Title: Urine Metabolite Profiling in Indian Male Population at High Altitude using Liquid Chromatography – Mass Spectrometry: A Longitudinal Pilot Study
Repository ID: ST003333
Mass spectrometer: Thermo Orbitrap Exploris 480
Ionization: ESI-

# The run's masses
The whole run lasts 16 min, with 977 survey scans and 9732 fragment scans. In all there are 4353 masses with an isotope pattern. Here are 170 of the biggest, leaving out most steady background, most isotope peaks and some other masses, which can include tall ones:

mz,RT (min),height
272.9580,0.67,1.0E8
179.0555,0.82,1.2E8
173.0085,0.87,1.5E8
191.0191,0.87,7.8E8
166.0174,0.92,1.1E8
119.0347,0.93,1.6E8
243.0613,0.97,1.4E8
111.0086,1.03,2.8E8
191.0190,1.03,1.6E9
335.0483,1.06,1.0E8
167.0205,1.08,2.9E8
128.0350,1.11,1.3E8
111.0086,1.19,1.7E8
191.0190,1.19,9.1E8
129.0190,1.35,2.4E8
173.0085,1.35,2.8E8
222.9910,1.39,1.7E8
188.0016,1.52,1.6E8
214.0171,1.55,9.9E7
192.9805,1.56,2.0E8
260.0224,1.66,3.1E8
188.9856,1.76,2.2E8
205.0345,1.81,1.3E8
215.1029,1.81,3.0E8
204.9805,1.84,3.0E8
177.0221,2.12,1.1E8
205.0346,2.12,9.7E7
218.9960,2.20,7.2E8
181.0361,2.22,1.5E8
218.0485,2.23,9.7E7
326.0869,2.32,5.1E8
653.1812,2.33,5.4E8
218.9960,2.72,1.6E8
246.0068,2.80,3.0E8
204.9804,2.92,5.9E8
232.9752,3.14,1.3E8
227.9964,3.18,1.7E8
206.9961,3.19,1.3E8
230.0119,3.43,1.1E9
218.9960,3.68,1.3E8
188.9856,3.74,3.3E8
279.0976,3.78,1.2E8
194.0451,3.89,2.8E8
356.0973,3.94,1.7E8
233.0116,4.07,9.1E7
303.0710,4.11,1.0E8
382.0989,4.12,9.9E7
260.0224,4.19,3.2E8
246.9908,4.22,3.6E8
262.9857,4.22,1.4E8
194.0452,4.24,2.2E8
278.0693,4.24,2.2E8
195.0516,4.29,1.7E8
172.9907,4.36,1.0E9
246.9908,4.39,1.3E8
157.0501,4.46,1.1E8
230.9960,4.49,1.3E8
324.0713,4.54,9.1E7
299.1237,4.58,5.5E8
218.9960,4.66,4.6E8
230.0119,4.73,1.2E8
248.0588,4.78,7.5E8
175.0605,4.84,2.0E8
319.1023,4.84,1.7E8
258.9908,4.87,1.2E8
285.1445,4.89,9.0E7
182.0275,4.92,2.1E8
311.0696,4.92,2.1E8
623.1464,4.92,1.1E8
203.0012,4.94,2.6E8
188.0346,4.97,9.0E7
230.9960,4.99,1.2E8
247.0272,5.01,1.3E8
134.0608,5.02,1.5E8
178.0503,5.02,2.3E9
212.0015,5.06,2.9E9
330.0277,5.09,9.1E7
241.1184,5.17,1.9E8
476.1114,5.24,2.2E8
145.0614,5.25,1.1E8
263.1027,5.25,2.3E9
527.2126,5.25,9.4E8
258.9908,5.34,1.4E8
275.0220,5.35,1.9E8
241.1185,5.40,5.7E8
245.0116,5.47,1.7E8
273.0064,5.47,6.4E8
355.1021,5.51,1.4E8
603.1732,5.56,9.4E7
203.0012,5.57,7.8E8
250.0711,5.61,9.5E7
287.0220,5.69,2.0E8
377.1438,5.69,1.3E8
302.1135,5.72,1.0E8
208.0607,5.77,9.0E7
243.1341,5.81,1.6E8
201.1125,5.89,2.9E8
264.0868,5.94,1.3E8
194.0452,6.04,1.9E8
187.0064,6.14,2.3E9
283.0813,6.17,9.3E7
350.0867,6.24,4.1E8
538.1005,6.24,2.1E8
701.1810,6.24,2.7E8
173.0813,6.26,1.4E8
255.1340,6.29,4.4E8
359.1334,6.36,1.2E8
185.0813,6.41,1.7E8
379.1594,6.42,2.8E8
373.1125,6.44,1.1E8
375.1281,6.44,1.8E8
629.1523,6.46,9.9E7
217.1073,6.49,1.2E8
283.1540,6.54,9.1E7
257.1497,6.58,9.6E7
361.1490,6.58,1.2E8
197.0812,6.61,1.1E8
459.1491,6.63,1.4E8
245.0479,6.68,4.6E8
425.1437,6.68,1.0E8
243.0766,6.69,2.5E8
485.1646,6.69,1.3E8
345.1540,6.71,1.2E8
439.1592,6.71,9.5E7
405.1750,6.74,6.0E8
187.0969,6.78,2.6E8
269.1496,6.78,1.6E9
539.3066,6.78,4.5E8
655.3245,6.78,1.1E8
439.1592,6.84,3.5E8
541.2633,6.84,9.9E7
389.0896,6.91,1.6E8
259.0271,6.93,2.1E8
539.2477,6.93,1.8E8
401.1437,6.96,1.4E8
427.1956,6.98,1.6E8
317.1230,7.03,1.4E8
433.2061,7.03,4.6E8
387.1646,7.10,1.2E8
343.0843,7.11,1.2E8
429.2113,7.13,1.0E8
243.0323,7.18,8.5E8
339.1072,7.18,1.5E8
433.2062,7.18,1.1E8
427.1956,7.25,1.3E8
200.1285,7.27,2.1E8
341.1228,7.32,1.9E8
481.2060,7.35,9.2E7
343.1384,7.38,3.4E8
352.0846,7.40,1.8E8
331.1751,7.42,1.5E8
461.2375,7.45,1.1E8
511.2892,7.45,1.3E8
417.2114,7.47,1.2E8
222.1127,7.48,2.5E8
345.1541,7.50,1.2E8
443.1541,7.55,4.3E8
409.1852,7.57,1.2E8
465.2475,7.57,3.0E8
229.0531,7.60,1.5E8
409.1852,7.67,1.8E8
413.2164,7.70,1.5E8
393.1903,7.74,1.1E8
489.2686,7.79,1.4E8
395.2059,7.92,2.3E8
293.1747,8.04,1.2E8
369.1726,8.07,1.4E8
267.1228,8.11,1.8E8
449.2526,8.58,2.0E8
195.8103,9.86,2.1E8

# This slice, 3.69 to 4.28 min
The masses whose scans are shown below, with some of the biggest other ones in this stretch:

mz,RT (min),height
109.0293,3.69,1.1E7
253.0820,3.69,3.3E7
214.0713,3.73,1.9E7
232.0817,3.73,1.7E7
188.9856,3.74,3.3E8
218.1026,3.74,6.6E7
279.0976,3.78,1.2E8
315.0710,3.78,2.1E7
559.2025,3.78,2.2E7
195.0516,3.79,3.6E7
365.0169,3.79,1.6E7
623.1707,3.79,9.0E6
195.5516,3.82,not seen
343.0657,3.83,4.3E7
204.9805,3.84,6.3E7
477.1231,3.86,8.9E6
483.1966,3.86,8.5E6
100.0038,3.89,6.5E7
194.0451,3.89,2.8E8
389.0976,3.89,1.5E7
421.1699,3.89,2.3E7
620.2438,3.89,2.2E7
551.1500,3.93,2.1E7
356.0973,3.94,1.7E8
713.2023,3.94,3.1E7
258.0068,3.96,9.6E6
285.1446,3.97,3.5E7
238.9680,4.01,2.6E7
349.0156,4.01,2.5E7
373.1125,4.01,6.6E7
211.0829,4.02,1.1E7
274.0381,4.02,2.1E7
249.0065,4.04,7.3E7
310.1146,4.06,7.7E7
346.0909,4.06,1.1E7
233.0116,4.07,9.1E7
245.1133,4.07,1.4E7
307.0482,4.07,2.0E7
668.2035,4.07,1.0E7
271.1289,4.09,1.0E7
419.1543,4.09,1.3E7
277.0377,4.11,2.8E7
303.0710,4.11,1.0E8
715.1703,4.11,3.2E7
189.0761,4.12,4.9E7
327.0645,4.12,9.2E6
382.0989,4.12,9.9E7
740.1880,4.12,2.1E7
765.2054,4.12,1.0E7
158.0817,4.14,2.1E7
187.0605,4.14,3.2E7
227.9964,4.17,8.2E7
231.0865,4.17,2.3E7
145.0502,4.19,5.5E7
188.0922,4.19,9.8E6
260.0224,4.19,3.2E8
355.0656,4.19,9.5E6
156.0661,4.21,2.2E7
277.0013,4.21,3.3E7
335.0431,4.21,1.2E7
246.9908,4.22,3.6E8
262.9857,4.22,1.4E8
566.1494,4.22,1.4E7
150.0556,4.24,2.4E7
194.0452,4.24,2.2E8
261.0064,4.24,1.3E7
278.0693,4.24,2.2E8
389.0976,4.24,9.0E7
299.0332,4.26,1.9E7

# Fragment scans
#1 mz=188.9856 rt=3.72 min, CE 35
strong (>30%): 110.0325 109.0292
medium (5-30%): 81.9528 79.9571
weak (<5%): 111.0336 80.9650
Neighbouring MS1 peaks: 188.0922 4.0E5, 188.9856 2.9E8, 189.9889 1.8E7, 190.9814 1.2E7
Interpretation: C6H5O5S-; most likely C6H6O5S as [M-H]-. No structure assigned. Some main peaks are unassigned, so the spectrum may be mixed.

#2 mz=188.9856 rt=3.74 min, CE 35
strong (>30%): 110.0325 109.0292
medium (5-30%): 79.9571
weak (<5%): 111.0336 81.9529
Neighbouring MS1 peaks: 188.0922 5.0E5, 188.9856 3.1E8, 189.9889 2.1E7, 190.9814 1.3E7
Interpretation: C6H5O5S-; most likely C6H6O5S as [M-H]-. No structure assigned. Some main peaks are unassigned, so the spectrum may be mixed.

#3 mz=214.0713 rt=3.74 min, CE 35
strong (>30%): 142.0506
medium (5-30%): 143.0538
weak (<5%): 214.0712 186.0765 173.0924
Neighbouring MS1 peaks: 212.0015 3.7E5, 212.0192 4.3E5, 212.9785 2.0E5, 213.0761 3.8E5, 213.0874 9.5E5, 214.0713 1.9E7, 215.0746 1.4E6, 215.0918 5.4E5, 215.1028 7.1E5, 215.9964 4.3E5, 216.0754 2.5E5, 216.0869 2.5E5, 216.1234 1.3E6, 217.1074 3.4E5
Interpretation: Ion formula C9H12NO5-; adduct and structure open. (p = 0.93).
Annotated peaks: 142.0506: C6H8NO3-; 214.0712: C9H12NO5- precursor

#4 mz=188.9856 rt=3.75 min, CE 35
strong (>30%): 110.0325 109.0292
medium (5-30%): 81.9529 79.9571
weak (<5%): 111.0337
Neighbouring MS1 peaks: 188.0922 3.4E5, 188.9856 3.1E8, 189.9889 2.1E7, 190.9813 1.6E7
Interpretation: C6H5O5S-; most likely C6H6O5S as [M-H]-. No structure assigned. Some main peaks are unassigned, so the spectrum may be mixed.

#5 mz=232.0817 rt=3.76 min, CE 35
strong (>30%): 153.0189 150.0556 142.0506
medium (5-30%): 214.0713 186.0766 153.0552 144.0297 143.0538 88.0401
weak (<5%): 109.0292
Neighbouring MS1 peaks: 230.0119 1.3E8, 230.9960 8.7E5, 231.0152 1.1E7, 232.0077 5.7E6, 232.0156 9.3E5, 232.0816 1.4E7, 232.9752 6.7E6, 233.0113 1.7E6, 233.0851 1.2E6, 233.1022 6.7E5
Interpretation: Ion formula C9H14NO6-; adduct and structure open. (p = 0.98). Likely class: Carboxylic acids and derivatives.
Annotated peaks: 88.0401: C3H6NO2-; 142.0506: C6H8NO3-; 144.0297: C5H6NO4-; 150.0556: C8H8NO2-; 153.0189: C7H5O4-; 153.0552: C8H9O3-; 186.0766: C8H12NO4-; 214.0713: C9H12NO5-

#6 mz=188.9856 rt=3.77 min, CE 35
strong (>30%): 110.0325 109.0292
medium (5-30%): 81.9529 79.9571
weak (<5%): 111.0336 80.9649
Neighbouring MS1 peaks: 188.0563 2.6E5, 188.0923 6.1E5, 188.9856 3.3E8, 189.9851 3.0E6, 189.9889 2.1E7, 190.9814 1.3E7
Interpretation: C6H5O5S-; most likely C6H6O5S as [M-H]-. No structure assigned. Some main peaks are unassigned, so the spectrum may be mixed.

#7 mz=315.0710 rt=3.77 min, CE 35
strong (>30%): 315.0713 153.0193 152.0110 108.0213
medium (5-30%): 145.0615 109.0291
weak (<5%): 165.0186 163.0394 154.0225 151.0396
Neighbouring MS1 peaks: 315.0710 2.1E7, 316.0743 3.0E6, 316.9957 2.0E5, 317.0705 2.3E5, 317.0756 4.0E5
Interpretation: C13H15O9-; most likely C13H16O9 as [M-H]-. No structure assigned. (p = 0.98). Likely class: Organooxygen compounds.
Candidates for C13H16O9 [M-H]-, with the chance of each: gentisic acid 5-O-beta-glucoside, O=C(O)c1cc(OC2OC(CO)C(O)C(O)C2O)ccc1O, p=0.15; Protocatechuic acid 4-O-beta-glucoside, O=C(O)c1ccc(OC2OC(CO)C(O)C(O)C2O)c(O)c1, p=0.04; 2,3-dihydroxybenzoic acid 3-O-glucoside, O=C(O)c1cccc(OC2OC(CO)C(O)C(O)C2O)c1O, p=0.03; 2,5-dihydroxybenzoic acid 2-O-glucoside, O=C(O)c1cc(O)ccc1OC1OC(CO)C(O)C(O)C1O, p=0.03; something else, p=0.75
Annotated peaks: 108.0213: C6H4O2-•; 109.0291: C6H5O2-; 152.0110: C7H4O4-•; 153.0193: C7H5O4-; 165.0186: C8H5O4-; 315.0713: C13H15O9- precursor

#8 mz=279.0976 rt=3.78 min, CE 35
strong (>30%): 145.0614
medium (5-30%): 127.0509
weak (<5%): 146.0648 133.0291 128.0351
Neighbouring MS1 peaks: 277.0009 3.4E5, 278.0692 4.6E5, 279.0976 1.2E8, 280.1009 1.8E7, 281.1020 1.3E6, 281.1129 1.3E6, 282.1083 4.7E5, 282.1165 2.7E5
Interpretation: Ion formula C13H15N2O5-; adduct and structure open. (p = 1.00).
Annotated peaks: 127.0509: C5H7N2O2-; 145.0614: C5H9N2O3-

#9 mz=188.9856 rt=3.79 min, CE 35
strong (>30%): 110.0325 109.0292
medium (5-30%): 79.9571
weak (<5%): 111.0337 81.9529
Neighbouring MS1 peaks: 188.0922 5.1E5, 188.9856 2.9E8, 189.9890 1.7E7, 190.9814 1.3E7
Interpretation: C6H5O5S-; most likely C6H6O5S as [M-H]-. No structure assigned. Some main peaks are unassigned, so the spectrum may be mixed.

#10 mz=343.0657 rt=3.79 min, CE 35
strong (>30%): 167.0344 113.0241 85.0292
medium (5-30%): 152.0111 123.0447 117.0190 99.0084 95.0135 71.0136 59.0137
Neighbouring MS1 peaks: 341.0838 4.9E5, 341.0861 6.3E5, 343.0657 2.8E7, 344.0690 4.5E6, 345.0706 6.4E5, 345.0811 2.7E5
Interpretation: [M-H]- of C14H16O10; a weak lead is Vanillic acid glucuronide, COc1cc(C(=O)OC2OC(C(=O)O)C(O)C(O)C2O)ccc1O or something close to it. (p = 0.52).
Annotated peaks: 59.0137: C2H3O2-; 71.0136: C3H3O2-; 85.0292: C4H5O2-; 95.0135: C5H3O2-; 99.0084: C4H3O3-; 113.0241: C5H5O3-; 117.0190: C4H5O4-; 123.0447: C7H7O2-; 152.0111: C7H4O4-•; 167.0344: C8H7O4-

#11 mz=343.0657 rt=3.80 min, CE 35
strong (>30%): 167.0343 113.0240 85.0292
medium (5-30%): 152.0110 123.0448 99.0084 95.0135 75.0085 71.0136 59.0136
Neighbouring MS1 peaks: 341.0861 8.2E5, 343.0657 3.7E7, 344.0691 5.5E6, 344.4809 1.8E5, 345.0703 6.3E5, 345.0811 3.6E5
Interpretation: [M-H]- of C14H16O10; a weak lead is Vanillic acid glucuronide, COc1cc(C(=O)OC2OC(C(=O)O)C(O)C(O)C2O)ccc1O or something close to it. (p = 0.52).
Annotated peaks: 59.0136: C2H3O2-; 71.0136: C3H3O2-; 75.0085: C2H3O3-; 85.0292: C4H5O2-; 95.0135: C5H3O2-; 99.0084: C4H3O3-; 113.0240: C5H5O3-; 123.0448: C7H7O2-; 152.0110: C7H4O4-•; 167.0343: C8H7O4-

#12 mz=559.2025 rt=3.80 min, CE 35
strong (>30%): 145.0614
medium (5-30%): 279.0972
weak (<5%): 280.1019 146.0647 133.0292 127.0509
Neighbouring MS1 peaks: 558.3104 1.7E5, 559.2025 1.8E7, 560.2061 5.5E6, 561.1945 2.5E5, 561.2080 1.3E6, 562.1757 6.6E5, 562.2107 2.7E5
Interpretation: Ion formula C26H31N4O10-; adduct and structure open. (p = 0.97).
Annotated peaks: 145.0614: C5H9N2O3-; 279.0972: C13H15N2O5-

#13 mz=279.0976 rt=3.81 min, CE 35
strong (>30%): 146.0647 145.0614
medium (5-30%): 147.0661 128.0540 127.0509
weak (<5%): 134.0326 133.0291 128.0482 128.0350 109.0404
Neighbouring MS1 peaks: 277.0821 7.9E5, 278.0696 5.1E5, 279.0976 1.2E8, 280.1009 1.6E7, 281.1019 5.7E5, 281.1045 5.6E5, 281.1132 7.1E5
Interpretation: [M-H]- of C13H16N2O5; a weak lead is 3-hydroxyphenylacetoylglutamine, NC(=O)CCC(NC(=O)Cc1cccc(O)c1)C(=O)O or something close to it. (p = 0.51). Likely class: Carboxylic acids and derivatives.
Candidates for C13H16N2O5 [M-H]-, with the chance of each: 3-hydroxyphenylacetoylglutamine, NC(=O)CCC(NC(=O)Cc1cccc(O)c1)C(=O)O, p=0.12; NC(=O)CCC(NC(=O)Cc1ccc(O)cc1)C(=O)O (in silico), p=0.04; something else, p=0.84
Annotated peaks: 127.0509: C5H7N2O2-; 128.0350: C5H6NO3-; 145.0614: C5H9N2O3-

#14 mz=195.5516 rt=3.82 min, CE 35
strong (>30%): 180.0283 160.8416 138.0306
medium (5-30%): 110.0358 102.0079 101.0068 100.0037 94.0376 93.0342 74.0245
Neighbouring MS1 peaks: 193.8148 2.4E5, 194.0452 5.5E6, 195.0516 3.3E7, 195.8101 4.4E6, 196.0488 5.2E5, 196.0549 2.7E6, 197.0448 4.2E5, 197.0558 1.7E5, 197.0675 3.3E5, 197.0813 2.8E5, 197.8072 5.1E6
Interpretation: No confident match or formula.

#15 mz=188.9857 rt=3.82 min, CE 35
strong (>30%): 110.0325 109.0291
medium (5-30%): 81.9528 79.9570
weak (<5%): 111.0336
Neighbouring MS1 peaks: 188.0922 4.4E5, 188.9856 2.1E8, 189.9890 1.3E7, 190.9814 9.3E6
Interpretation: C6H5O5S-; most likely C6H6O5S as [M-H]-. No structure assigned. Some main peaks are unassigned, so the spectrum may be mixed.

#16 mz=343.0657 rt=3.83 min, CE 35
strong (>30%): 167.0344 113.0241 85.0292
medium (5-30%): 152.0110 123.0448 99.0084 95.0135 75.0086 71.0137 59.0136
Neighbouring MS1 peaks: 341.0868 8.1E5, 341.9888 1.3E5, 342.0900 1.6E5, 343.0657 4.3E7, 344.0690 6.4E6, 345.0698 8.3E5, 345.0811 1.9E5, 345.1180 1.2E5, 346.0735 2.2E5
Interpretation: [M-H]- of C14H16O10; a weak lead is Vanillic acid glucuronide, COc1cc(C(=O)OC2OC(C(=O)O)C(O)C(O)C2O)ccc1O or something close to it. (p = 0.52).
Annotated peaks: 59.0136: C2H3O2-; 71.0137: C3H3O2-; 75.0086: C2H3O3-; 85.0292: C4H5O2-; 95.0135: C5H3O2-; 99.0084: C4H3O3-; 113.0241: C5H5O3-; 123.0448: C7H7O2-; 152.0110: C7H4O4-•; 167.0344: C8H7O4-

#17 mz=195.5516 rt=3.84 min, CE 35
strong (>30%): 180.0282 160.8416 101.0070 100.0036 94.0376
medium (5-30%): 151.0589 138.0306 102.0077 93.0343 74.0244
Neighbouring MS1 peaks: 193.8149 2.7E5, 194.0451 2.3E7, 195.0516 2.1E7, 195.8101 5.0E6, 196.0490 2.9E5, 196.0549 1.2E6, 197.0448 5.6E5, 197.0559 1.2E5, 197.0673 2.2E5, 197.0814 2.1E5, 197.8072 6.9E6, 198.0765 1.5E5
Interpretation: No confident match or formula.

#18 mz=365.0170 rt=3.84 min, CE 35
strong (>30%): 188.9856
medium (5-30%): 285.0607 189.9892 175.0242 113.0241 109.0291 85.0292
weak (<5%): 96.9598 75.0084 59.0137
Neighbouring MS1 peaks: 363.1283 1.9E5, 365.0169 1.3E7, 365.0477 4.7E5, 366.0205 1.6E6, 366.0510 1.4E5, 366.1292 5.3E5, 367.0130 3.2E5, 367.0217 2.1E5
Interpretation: C12H13O11S-; most likely C12H14O11S as [M-H]-. No structure assigned. (p = 0.99).
Candidates for C12H14O11S [M-H]-, with the chance of each: O=C(O)C1OC(Oc2ccccc2OS(=O)(=O)O)C(O)C(O)C1O (in silico), p=0.16; something else, p=0.84
Annotated peaks: 85.0292: C4H5O2-; 96.9598: HO4S-; 109.0291: C6H5O2-; 113.0241: C5H5O3-; 175.0242: C6H7O6-; 188.9856: C6H5O5S-; 285.0607: C12H13O8-

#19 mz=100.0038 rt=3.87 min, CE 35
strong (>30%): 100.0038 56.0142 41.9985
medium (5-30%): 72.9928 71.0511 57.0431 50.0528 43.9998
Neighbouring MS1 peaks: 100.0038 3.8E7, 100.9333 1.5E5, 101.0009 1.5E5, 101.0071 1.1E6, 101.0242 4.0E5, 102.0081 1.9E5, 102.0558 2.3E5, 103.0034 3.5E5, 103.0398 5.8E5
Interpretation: C3H2NO3-; most likely C3H3NO3 as [M-H]-. No structure assigned. (p = 0.94).
Candidates for C3H3NO3 [M-H]-, with the chance of each: 4-hydroxy-2H-1,2-oxazol-5-one, O=c1o[nH]cc1O, p=0.11; 2,4-Oxazolidinedione, O=C1COC(=O)N1, p=0.07; 1,3-oxazolidine-2,5-dione, O=C1CNC(=O)O1, p=0.05; O=c1cc(O)[nH]o1 (in silico), p=0.04; something else, p=0.73
Annotated peaks: 41.9985: CNO-; 56.0142: C2H2NO-; 72.9928: C2HO3-; 100.0038: C3H2NO3- precursor

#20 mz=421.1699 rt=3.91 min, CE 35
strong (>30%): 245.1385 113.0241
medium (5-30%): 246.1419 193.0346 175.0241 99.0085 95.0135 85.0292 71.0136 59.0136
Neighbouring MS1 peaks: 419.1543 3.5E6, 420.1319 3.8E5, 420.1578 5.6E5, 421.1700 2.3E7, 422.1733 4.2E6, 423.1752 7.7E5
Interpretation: C18H29O11-; most likely C18H30O11 as [M-H]-. No structure assigned. (p = 0.90).
Annotated peaks: 59.0136: C2H3O2-; 71.0136: C3H3O2-; 85.0292: C4H5O2-; 95.0135: C5H3O2-; 99.0085: C4H3O3-; 113.0241: C5H5O3-; 175.0241: C6H7O6-; 193.0346: C6H9O7-; 245.1385: C12H21O5-

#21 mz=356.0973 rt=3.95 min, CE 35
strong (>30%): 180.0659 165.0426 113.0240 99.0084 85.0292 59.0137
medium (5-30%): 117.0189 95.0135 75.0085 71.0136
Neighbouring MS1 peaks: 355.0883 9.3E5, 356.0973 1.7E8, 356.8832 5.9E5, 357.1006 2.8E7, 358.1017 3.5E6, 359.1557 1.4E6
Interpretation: C15H18NO9-; most likely C15H19NO9 as [M-H]-. No structure assigned. (p = 0.99). Likely class: Organooxygen compounds.
Candidates for C15H19NO9 [M-H]-, with the chance of each: 2-methoxyacetaminophen glucuronide, COc1cc(OC2OC(C(=O)O)C(O)C(O)C2O)ccc1NC(C)=O, p=0.07; COc1cc(NC(C)=O)ccc1OC1OC(C(=O)O)C(O)C(O)C1O, p=0.04; something else, p=0.89
Annotated peaks: 59.0137: C2H3O2-; 71.0136: C3H3O2-; 75.0085: C2H3O3-; 85.0292: C4H5O2-; 95.0135: C5H3O2-; 99.0084: C4H3O3-; 113.0240: C5H5O3-; 117.0189: C4H5O4-; 165.0426: C8H7NO3-•; 180.0659: C9H10NO3-

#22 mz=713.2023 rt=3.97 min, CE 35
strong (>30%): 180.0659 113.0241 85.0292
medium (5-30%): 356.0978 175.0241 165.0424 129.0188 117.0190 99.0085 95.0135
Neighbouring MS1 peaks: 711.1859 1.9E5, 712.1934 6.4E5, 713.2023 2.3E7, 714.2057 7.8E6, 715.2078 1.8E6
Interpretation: Elutes with scan 21, and the two masses fit one molecule, C15H19NO9, as [M-H]- there and [2M-H]- here. So this ion is probably C30H37N2O18-.
Candidates for C15H19NO9 [2M-H]-, with the chance of each: COc1cc(NC(C)=O)ccc1OC1OC(C(=O)O)C(O)C(O)C1O, p=0.08; 2-methoxyacetaminophen glucuronide, COc1cc(OC2OC(C(=O)O)C(O)C(O)C2O)ccc1NC(C)=O, p=0.07; something else, p=0.85
Annotated peaks: 85.0292: C4H5O2-; 95.0135: C5H3O2-; 99.0085: C4H3O3-; 113.0241: C5H5O3-; 117.0190: C4H5O4-; 129.0188: C5H5O4-; 165.0424: C8H7NO3-•; 175.0241: C6H7O6-; 180.0659: C9H10NO3-; 356.0978: C15H18NO9-

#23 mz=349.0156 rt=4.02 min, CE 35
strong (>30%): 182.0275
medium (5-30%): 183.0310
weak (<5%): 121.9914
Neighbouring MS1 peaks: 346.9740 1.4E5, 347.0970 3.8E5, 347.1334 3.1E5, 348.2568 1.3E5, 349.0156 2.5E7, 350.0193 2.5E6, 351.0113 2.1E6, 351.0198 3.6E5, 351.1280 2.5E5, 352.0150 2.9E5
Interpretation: C11H13N2O7S2-; most likely C11H14N2O7S2 as [M-H]-. No structure assigned. (p = 0.99). Likely class: Carboxylic acids and derivatives.
Candidates for C11H14N2O7S2 [M-H]-, with the chance of each: CC(=O)Nc1ccc(OS(=O)(=O)O)c(SCC(N)C(=O)O)c1 (in silico), p=0.16; NC(CSC(Cc1ccc(OS(=O)(=O)O)cc1)=NO)C(=O)O (in silico), p=0.03; something else, p=0.81
Annotated peaks: 182.0275: C8H8NO2S-

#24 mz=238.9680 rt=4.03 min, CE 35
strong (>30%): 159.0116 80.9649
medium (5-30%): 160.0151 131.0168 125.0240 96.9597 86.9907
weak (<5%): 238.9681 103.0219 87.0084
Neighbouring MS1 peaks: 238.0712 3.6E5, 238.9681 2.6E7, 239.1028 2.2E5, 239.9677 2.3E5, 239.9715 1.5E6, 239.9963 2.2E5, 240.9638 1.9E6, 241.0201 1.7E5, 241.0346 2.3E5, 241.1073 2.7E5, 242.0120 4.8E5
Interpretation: C6H7O6S2-; most likely C6H8O6S2 as [M-H]-. No structure assigned. (p = 0.95).
Annotated peaks: 80.9649: HO3S-; 86.9907: C3H3OS-; 87.0084: C3H3O3-; 96.9597: HO4S-; 103.0219: C4H7OS-; 125.0240: C6H5O3-; 131.0168: C5H7O2S-; 159.0116: C6H7O3S-; 238.9681: C6H7O6S2- precursor

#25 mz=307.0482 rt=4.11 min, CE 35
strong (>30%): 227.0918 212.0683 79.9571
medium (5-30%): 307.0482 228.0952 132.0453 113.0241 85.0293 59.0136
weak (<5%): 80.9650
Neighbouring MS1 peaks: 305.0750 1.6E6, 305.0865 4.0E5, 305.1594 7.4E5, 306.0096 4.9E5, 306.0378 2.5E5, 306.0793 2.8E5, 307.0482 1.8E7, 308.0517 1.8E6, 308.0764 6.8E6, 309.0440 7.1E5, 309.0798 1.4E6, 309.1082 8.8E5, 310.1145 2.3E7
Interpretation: C11H15O8S-; most likely C11H16O8S as [M-H]-. No structure assigned. (p = 0.98).
Candidates for C11H16O8S [M-H]-, with the chance of each: COc1cc(CC(O)CO)cc(OC)c1OS(=O)(=O)O (in silico), p=0.20; something else, p=0.80
Annotated peaks: 59.0136: C2H3O2-; 85.0293: C4H5O2-; 113.0241: C5H5O3-; 212.0683: C10H12O5-•; 227.0918: C11H15O5-; 307.0482: C11H15O8S- precursor

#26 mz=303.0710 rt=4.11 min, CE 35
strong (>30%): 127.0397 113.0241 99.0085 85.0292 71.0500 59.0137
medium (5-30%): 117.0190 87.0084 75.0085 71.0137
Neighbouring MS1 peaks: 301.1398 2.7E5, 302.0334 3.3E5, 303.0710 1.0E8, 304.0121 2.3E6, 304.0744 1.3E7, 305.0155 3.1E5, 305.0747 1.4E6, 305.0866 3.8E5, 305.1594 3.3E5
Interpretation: C12H15O9-; most likely C12H16O9 as [M-H]-. No structure assigned. (p = 0.99). Likely class: Organooxygen compounds.
Candidates for C12H16O9 [M-H]-, with the chance of each: CC1=C(OC2OC(C(=O)O)C(O)C(O)C2O)C(=O)C(C)O1 (in silico), p=0.16; something else, p=0.84
Annotated peaks: 59.0137: C2H3O2-; 71.0137: C3H3O2-; 71.0500: C4H7O-; 75.0085: C2H3O3-; 85.0292: C4H5O2-; 87.0084: C3H3O3-; 99.0085: C4H3O3-; 113.0241: C5H5O3-; 117.0190: C4H5O4-; 127.0397: C6H7O3-

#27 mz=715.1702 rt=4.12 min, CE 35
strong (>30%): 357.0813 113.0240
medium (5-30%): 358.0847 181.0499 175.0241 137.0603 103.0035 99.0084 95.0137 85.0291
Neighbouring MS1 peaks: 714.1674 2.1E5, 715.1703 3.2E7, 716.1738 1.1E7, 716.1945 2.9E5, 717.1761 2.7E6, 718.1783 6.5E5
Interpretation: Ion formula C30H35O20-; adduct and structure open. (p = 1.00). Likely class: Organooxygen compounds.
Annotated peaks: 85.0291: C4H5O2-; 95.0137: C5H3O2-; 99.0084: C4H3O3-; 103.0035: C3H3O4-; 113.0240: C5H5O3-; 137.0603: C8H9O2-; 175.0241: C6H7O6-; 181.0499: C9H9O4-; 357.0813: C15H17O10-

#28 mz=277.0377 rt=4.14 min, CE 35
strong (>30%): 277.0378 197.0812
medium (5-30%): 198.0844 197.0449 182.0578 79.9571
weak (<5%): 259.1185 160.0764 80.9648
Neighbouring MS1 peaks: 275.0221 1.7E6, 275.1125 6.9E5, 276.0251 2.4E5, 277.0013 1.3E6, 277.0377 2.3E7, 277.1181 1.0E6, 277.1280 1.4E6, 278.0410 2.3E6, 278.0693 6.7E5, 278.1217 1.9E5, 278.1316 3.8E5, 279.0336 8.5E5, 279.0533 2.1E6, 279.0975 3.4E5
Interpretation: C10H13O7S-; most likely C10H14O7S as [M-H]-. No structure assigned. (p = 0.98).
Annotated peaks: 182.0578: C9H10O4-•; 197.0449: C9H9O5-; 197.0812: C10H13O4-; 277.0378: C10H13O7S- precursor

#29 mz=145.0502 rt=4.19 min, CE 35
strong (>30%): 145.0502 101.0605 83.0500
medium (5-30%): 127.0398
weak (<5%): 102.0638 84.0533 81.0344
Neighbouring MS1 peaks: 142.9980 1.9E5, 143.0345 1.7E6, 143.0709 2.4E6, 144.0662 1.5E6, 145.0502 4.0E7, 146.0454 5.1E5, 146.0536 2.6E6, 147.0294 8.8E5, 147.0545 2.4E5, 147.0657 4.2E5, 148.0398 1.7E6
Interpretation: Ion formula C6H9O4-; adduct and structure open. (p = 1.00).
Annotated peaks: 83.0500: C5H7O-; 101.0605: C5H9O2-; 127.0398: C6H7O3-; 145.0502: C6H9O4- precursor

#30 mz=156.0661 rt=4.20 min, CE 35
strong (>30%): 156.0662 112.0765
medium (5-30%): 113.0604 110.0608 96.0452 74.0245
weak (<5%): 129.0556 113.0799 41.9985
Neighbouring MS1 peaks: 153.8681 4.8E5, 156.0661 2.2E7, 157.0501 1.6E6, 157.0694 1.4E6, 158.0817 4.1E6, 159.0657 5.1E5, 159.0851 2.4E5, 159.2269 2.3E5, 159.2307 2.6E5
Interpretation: Ion formula C7H10NO3-; adduct and structure open. (p = 1.00). Likely class: Carboxylic acids and derivatives.
Annotated peaks: 41.9985: CNO-; 74.0245: C2H4NO2-; 96.0452: C5H6NO-; 110.0608: C6H8NO-; 112.0765: C6H10NO-; 113.0604: C6H9O2-; 156.0662: C7H10NO3- precursor

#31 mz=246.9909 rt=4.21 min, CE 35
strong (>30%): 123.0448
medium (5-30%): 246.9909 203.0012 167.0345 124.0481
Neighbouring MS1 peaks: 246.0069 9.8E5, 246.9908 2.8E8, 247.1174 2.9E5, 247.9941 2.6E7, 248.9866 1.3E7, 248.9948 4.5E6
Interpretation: C8H7O7S-; most likely C8H8O7S as [M-H]-. No structure assigned. (p = 1.00).
Candidates for C8H8O7S [M-H]-, with the chance of each: 2-[4-hydroxy-3-(sulfooxy)phenyl]acetic acid, O=C(O)Cc1ccc(O)c(OS(=O)(=O)O)c1, p=0.13; Sulfonyloxydihydroxyphenylacetic acid, O=C(O)Cc1ccc(OS(=O)(=O)O)c(O)c1, p=0.09; something else, p=0.78
Annotated peaks: 123.0448: C7H7O2-; 167.0345: C8H7O4-; 203.0012: C7H7O5S-; 246.9909: C8H7O7S- precursor

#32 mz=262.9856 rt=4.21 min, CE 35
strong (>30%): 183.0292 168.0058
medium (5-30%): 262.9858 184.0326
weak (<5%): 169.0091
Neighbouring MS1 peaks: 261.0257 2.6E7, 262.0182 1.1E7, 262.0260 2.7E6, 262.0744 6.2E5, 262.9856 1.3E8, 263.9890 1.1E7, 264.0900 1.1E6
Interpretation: C8H7O8S-; most likely C8H8O8S as [M-H]-. No structure assigned. (p = 0.99). Likely class: Benzene and substituted derivatives.
Candidates for C8H8O8S [M-H]-, with the chance of each: 3-hydroxy-5-methoxy-4-(sulfooxy)benzoic acid, COc1cc(C(=O)O)cc(O)c1OS(=O)(=O)O, p=0.30; Methylgallic O-sulfate, COc1c(O)cc(C(=O)O)cc1OS(=O)(=O)O, p=0.19; 4-hydroxy-3-methoxy-5-sulfooxybenzoic acid, COc1cc(C(=O)O)cc(OS(=O)(=O)O)c1O, p=0.11; something else, p=0.40
Annotated peaks: 168.0058: C7H4O5-•; 183.0292: C8H7O5-; 262.9858: C8H7O8S- precursor

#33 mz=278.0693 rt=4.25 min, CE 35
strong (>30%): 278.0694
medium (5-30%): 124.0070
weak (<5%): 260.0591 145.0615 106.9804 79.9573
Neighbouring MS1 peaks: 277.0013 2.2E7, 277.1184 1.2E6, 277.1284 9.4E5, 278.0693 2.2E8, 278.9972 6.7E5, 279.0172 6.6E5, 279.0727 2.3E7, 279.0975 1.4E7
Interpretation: C10H16NO6S-; most likely C10H17NO6S as [M-H]-. No structure assigned. (p = 0.99).
Annotated peaks: 106.9804: C2H3O3S-; 124.0070: C2H6NO3S-; 260.0591: C10H14NO5S-; 278.0694: C10H16NO6S- precursor

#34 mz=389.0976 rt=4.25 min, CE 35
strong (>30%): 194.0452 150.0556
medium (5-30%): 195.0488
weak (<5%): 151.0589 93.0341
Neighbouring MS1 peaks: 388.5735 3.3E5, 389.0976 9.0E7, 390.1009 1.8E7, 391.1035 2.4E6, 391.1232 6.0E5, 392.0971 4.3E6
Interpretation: Ion formula C18H17N2O8-; adduct and structure open. (p = 1.00).
Annotated peaks: 150.0556: C8H8NO2-; 194.0452: C9H8NO4-

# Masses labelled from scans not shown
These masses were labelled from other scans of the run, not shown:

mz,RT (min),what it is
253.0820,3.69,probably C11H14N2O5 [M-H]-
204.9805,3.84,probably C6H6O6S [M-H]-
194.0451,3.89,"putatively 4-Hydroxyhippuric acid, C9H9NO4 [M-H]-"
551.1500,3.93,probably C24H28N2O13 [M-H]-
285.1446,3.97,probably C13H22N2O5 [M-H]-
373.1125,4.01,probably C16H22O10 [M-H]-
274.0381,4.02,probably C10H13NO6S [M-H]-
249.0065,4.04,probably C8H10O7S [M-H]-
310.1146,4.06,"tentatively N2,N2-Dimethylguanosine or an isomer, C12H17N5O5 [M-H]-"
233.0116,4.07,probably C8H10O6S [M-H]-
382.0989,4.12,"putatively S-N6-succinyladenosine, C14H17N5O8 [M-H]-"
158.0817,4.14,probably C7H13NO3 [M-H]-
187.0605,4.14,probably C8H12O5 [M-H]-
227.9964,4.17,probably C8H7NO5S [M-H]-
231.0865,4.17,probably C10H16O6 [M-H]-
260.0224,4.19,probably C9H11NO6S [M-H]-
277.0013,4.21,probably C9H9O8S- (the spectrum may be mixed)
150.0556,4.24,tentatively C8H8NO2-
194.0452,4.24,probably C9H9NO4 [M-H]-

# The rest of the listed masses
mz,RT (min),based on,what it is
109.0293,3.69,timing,probably an in-source fragment of the molecule that gives 188.9856 (C6H6O5S)
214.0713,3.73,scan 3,C9H12NO5-
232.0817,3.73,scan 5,C9H14NO6-
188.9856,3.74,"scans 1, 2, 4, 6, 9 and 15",probably C6H6O5S [M-H]- (the spectrum may be mixed)
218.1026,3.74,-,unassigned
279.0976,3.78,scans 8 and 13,"tentatively 3-hydroxyphenylacetoylglutamine or an isomer, C13H16N2O5 [M-H]-"
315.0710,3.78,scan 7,probably C13H16O9 [M-H]-
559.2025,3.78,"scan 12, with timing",probably [2M-H]- of the molecule that gives 279.0976 (tentatively 3-hydroxyphenylacetoylglutamine or an isomer)
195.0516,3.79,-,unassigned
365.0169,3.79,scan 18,probably C12H14O11S [M-H]-
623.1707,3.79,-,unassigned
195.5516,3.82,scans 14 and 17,unassigned
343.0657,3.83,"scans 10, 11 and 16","tentatively Vanillic acid glucuronide or an isomer, C14H16O10 [M-H]-"
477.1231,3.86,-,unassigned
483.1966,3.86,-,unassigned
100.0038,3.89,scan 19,probably C3H3NO3 [M-H]-
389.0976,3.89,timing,probably [2M-H]- of the molecule that gives 194.0451 (putatively 4-Hydroxyhippuric acid)
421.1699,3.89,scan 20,probably C18H30O11 [M-H]-
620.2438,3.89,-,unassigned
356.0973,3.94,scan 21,probably C15H19NO9 [M-H]-
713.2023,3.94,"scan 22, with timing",probably [2M-H]- of the molecule that gives 356.0973 (C15H19NO9)
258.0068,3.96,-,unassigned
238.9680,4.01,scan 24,probably C6H8O6S2 [M-H]-
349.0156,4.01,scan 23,probably C11H14N2O7S2 [M-H]-
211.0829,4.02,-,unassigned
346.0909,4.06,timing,"probably [M+Cl]- of the molecule that gives 310.1146 (tentatively N2,N2-Dimethylguanosine or an isomer)"
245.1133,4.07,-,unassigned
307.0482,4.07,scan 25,probably C11H16O8S [M-H]-
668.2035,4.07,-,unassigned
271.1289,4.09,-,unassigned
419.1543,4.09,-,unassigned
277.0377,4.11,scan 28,probably C10H14O7S [M-H]-
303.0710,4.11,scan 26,probably C12H16O9 [M-H]-
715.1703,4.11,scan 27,C30H35O20-
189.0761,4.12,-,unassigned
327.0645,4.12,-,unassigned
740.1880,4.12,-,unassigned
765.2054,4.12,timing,probably [2M-H]- of the molecule that gives 382.0989 (putatively S-N6-succinyladenosine)
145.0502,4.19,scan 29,C6H9O4-
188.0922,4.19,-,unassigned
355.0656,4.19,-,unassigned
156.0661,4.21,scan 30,C7H10NO3-
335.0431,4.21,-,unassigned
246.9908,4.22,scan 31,probably C8H8O7S [M-H]-
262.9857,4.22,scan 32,probably C8H8O8S [M-H]-
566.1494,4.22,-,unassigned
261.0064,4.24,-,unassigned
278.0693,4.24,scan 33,probably C10H17NO6S [M-H]-
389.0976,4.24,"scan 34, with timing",probably [2M-H]- of the molecule that gives 194.0452 (C9H9NO4)
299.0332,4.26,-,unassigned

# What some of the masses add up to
- At 3.74 min, 2 masses probably come from one molecule, C6H6O5S: 188.9856 [M-H]- and 109.0293 fragment.
- At 3.78 min, 2 masses probably come from one molecule, tentatively 3-hydroxyphenylacetoylglutamine or an isomer (C13H16N2O5): 279.0976 [M-H]- and 559.2025 [2M-H]-.
- At 3.89 min, 2 masses probably come from one molecule, putatively 4-Hydroxyhippuric acid (C9H9NO4): 194.0451 [M-H]- and 389.0976 [2M-H]-.
- At 3.94 min, 2 masses probably come from one molecule, C15H19NO9: 356.0973 [M-H]- and 713.2023 [2M-H]-.
- At 4.06 min, 2 masses probably come from one molecule, tentatively N2,N2-Dimethylguanosine or an isomer (C12H17N5O5): 310.1146 [M-H]- and 346.0909 [M+Cl]-.
- At 4.12 min, 2 masses probably come from one molecule, putatively S-N6-succinyladenosine (C14H17N5O8): 382.0989 [M-H]- and 765.2054 [2M-H]-.
- At 4.24 min, 2 masses probably come from one molecule, C9H9NO4: 194.0452 [M-H]- and 389.0976 [2M-H]-.